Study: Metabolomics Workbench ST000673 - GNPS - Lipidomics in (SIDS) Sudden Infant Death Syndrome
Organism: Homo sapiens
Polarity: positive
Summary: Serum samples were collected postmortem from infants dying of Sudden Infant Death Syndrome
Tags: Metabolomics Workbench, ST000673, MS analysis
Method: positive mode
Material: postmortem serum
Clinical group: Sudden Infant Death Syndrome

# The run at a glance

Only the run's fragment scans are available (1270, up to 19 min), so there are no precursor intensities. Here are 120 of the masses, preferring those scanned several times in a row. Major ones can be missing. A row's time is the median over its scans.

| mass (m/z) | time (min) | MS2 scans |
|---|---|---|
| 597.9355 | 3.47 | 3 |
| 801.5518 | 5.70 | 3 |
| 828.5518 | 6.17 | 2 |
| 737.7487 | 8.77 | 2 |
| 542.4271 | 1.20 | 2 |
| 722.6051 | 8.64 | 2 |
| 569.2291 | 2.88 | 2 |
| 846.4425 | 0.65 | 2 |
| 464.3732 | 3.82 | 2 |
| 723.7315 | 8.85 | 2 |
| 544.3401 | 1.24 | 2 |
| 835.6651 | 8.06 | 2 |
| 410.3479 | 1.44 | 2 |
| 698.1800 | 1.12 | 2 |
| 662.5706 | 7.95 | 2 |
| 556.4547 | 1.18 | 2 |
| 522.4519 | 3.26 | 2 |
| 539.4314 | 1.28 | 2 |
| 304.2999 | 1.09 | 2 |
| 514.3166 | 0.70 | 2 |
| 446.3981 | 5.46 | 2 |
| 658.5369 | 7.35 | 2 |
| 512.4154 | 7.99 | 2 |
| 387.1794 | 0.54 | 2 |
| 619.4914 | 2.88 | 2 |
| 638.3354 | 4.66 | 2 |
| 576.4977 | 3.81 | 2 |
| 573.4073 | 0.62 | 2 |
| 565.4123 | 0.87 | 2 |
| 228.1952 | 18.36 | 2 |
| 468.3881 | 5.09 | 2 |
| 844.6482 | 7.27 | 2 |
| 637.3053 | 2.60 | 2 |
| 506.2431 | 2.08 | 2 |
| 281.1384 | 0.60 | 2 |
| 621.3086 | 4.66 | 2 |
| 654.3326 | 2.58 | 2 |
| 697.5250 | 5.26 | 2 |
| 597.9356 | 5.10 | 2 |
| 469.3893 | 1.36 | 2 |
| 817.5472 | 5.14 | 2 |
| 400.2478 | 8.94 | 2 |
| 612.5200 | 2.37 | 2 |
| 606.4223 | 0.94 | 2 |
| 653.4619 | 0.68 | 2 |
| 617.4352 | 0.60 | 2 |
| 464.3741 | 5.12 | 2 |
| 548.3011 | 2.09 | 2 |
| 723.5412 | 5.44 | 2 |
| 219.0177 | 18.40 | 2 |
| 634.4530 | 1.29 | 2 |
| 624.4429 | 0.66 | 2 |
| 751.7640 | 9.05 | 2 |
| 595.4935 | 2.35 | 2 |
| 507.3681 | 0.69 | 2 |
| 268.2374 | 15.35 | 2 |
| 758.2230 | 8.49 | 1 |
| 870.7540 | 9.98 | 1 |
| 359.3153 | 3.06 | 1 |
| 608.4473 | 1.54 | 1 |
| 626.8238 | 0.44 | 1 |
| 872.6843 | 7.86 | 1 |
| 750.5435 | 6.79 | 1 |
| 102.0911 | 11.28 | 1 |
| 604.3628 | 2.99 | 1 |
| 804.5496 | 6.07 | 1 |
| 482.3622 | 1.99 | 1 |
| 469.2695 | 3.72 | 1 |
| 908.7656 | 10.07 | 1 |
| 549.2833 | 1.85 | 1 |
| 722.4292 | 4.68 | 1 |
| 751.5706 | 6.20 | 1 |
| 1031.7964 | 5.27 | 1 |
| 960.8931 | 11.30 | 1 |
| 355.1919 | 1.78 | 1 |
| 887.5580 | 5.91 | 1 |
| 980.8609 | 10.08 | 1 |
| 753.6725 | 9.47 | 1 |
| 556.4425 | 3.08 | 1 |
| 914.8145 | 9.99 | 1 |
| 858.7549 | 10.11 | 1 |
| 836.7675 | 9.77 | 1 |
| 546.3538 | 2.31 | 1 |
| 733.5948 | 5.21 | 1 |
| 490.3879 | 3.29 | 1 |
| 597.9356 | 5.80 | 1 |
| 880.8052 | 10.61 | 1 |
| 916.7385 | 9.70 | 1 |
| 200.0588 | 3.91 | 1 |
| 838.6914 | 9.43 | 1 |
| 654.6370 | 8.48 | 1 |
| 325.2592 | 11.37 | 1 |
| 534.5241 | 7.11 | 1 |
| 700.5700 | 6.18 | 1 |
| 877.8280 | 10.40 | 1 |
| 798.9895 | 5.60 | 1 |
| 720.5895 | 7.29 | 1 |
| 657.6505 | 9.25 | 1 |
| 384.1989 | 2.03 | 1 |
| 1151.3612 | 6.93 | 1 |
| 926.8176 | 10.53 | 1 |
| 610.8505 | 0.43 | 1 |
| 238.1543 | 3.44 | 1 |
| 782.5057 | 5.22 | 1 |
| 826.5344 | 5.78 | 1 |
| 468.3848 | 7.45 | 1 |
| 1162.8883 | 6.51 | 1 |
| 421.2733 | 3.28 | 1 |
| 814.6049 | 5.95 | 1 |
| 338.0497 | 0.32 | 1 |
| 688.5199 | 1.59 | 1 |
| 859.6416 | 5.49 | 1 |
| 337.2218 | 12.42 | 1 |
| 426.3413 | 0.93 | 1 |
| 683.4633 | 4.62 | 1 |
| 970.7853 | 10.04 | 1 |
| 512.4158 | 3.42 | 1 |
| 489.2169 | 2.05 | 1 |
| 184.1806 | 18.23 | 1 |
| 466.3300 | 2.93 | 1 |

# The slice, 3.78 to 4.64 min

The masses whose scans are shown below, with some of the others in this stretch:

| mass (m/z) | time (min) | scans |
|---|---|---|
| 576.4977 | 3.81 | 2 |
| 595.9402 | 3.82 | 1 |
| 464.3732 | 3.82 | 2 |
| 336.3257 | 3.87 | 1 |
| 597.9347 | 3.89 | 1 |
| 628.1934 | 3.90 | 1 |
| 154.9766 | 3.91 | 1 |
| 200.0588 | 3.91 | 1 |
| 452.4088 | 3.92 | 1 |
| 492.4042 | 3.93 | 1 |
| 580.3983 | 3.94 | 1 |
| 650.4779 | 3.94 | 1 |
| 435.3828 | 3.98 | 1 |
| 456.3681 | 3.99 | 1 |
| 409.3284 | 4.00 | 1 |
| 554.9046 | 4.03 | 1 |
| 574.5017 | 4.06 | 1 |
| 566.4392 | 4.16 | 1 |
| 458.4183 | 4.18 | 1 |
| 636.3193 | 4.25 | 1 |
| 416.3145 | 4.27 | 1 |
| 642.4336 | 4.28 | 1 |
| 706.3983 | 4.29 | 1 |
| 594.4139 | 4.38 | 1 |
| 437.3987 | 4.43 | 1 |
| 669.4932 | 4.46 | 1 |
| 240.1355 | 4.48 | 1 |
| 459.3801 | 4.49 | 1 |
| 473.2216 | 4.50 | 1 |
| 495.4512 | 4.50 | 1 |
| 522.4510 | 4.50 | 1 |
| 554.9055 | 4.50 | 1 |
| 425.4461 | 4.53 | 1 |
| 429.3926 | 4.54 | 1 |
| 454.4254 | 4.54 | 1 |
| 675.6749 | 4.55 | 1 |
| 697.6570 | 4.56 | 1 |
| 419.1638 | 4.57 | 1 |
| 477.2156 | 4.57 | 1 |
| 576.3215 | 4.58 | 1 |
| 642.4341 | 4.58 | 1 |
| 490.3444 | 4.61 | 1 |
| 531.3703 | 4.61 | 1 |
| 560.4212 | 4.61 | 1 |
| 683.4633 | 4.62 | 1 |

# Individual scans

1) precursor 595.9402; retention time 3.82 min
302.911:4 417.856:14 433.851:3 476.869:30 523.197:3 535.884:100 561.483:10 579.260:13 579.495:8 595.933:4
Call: Likely inorganic or metal-containing ion. (p = 0.80)

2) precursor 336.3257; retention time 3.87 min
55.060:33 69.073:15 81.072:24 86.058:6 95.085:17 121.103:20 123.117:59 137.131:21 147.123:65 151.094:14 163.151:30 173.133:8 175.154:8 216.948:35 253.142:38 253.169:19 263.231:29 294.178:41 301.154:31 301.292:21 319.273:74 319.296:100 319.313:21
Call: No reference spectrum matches. Formula: undetermined. By mass alone: 123.117 C9H15+, 95.085 C7H11+.

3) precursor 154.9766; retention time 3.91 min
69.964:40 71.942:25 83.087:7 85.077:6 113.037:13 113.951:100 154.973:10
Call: Likely inorganic or metal-containing ion. (p = 0.80)

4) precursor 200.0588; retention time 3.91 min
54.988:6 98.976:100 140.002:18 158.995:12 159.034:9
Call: Probably not a sample metabolite as such: calcium adduct ion, CaC7H14NO3+. (p = 0.58)

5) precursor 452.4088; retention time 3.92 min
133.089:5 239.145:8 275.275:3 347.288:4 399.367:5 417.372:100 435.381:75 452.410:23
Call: Tentative composition C28H54NO3+. (p = 0.77).
Peak formulas, by exact mass:
- 452.410: C28H54NO3+ precursor
- 435.381: C28H51O3+ (NH3 lost)
- 417.372: C28H49O2+ (H2O + NH3 lost)

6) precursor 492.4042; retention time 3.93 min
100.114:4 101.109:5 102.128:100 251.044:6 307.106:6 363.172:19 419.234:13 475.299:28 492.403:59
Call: Tentative composition C30H54NO4+. This scan alone may not settle the call. (p = 0.79)

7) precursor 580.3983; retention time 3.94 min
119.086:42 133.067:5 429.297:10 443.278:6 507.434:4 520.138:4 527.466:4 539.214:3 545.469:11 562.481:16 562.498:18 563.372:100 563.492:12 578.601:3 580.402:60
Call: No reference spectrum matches. Ranked ion formulas (unconfirmed): C29H59NO8P+ 0.45; C31H54N3O7+ 0.28. Losses from the precursor: NH3 to 563.372. By mass alone: 119.086 C9H11+.

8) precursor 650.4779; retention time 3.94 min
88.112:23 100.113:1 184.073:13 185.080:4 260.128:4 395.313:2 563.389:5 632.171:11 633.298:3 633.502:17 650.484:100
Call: phosphatidylcholine; PC 26:0; C34H68NO8P; [M+H]+. Only the total of carbons and double bonds is known.
Peak formulas, by exact mass:
- 650.484: C34H69NO8P+ precursor
- 260.128: C15H18NO3+
- 184.073: C5H15NO4P+
- 100.113: C6H14N+
- 88.112: C5H14N+

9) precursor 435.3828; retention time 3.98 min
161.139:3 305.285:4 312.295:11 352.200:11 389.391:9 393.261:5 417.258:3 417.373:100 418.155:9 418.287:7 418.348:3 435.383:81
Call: Tentative composition C28H51O3+. (p = 0.54).
Possible structures for C28H50O3 [M+H]+ (probability):
- CCCCCC=CCC=CCCCCCCCC(O)CC1OC(=O)C1CCCCCC: 9%
- COC1CC2C3CCC(C(C)CCCC(C)C)C3(C)CCC2C2(C)CCC(O)CC12O: 4%
- something else: 87%
Peak formulas, by exact mass:
- 435.383: C28H51O3+ precursor
- 417.373: C28H49O2+ (H2O lost)

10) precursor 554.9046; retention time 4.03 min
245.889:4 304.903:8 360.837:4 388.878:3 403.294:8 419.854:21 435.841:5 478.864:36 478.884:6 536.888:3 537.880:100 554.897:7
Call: Likely inorganic or metal-containing ion. (p = 0.80)

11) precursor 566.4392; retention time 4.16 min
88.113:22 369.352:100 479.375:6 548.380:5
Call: Tentatively cholesteryl galactoside, CC(C)CCCC(C)C1CCC2C3CC=C4CC(OC5OC(CO)C(O)C(O)C5O)CCC4(C)C3CCC12C or a related isomer (C33H56O6, [M+NH4]+). (p = 0.65). Class: Steroids and steroid derivatives.
Peak formulas, by exact mass:
- 479.375: C29H51O5+ (C4H9NO lost)
- 369.352: C27H45+

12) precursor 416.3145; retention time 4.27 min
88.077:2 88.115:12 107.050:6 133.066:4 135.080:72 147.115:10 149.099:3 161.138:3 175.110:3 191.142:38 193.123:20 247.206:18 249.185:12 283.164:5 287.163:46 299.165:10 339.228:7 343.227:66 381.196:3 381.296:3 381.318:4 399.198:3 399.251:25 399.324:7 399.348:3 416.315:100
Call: The ion is C26H42NO3+. (p = 0.93). Class: Benzene and substituted derivatives.
Possible structures for C26H38O3 [M+NH4]+ (probability):
- CC(C)(C)c1ccc(OCCCOCCCOc2ccc(C(C)(C)C)cc2)cc1 (in silico): 11%
- something else: 89%
Peak formulas, by exact mass:
- 416.315: C26H42NO3+ precursor
- 343.227: C22H31O3+ (C4H11N lost)
- 287.163: C18H23O3+
- 249.185: C16H25O2+
- 247.206: C17H27O+
- 193.123: C12H17O2+
- 135.080: C9H11O+
- 107.050: C7H7O+

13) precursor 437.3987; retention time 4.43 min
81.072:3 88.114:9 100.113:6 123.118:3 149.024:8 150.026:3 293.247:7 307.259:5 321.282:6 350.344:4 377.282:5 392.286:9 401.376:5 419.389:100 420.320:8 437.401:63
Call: Tentatively the lipid FA 28:2;O (C28H52O3, [M+H]+). (p = 0.59).
Peak formulas, by exact mass:
- 437.401: C28H53O3+ precursor
- 419.389: C28H51O2+ (H2O lost)
- 293.247: C19H33O2+

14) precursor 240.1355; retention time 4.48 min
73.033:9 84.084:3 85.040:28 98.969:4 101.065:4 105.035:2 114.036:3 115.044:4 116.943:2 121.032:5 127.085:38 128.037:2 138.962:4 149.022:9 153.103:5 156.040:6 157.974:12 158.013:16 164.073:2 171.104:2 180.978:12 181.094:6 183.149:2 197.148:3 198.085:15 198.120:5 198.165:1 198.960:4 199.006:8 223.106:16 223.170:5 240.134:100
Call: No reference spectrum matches. Formula: undetermined. By mass alone: 153.103 C8H13N2O+, 85.040 C3H5N2O+.

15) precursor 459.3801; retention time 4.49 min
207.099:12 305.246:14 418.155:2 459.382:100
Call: Elutes with scan 13, and the two masses fit one molecule, C28H52O3, as [M+H]+ there and [M+Na]+ here. So this ion is probably C28H52NaO3+.
Peak formulas, by exact mass:
- 459.382: C28H52NaO3+ precursor
- 305.246: C18H34NaO2+
- 207.099: C10H16NaO3+

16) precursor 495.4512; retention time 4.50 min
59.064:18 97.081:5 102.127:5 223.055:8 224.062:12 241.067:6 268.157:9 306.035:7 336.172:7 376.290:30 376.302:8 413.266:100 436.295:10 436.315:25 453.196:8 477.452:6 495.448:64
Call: Tentative composition C30H59N2O3+. This ion alone may not settle the call.

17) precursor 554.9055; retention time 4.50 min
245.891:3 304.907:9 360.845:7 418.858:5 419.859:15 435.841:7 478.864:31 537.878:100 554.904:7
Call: Likely inorganic or metal-containing ion. (p = 0.80)

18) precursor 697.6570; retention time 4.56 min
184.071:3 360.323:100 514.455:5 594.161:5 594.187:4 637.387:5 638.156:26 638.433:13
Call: The ion is C44H86N2NaO2+. This ion alone may not settle the call. (p = 0.96).
Peak formulas, by exact mass:
- 360.323: C22H43NNaO+

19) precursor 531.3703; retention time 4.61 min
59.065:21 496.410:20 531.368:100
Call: Tentative composition C31H52N2O3P+. This ion alone may not settle the call.

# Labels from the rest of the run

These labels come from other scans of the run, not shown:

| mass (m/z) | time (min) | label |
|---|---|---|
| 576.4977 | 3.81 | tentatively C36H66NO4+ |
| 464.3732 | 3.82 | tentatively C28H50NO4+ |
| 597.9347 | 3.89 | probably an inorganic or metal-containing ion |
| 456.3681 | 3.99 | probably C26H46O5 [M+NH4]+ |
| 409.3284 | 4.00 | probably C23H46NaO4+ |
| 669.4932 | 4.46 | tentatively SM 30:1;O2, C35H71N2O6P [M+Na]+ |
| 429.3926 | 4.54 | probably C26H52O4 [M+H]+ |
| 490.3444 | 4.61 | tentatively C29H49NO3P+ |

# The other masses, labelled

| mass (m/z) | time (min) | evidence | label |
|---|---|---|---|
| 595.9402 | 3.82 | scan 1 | probably an inorganic or metal-containing ion |
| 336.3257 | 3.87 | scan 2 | not assigned |
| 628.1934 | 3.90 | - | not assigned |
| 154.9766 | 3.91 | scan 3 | probably an inorganic or metal-containing ion |
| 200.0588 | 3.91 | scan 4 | probably a calcium adduct ion |
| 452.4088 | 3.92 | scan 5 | tentatively C28H54NO3+ |
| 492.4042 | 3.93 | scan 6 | tentatively C30H54NO4+ |
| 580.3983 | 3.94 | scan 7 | not assigned |
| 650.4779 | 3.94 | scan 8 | PC 26:0, C34H68NO8P [M+H]+ |
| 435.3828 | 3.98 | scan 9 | tentatively C28H51O3+ |
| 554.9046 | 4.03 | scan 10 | probably an inorganic or metal-containing ion |
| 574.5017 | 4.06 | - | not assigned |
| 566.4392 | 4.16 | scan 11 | tentatively cholesteryl galactoside or an isomer, C33H56O6 [M+NH4]+ |
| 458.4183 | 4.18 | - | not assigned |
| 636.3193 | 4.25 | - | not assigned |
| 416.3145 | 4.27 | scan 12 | C26H42NO3+ |
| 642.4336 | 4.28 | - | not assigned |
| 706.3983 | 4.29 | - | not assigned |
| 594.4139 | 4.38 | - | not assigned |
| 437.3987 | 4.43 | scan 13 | tentatively FA 28:2;O, C28H52O3 [M+H]+ |
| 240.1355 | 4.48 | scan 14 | not assigned |
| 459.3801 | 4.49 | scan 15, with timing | probably [M+Na]+ of the molecule that gives 437.3987 (tentatively FA 28:2;O) |
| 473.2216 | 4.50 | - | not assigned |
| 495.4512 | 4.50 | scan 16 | tentatively C30H59N2O3+ |
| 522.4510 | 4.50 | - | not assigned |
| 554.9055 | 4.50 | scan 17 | probably an inorganic or metal-containing ion |
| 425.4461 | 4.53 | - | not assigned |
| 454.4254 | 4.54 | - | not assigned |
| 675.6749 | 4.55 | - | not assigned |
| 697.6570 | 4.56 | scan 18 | probably C44H86N2NaO2+ |
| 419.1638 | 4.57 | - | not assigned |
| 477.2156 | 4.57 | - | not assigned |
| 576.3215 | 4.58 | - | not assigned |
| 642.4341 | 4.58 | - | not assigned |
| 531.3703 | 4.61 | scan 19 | tentatively C31H52N2O3P+ |
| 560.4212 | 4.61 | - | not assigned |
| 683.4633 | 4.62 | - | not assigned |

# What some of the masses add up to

- At 4.43 min, 2 masses probably come from one molecule, tentatively FA 28:2;O (C28H52O3): 437.3987 [M+H]+ and 459.3801 [M+Na]+.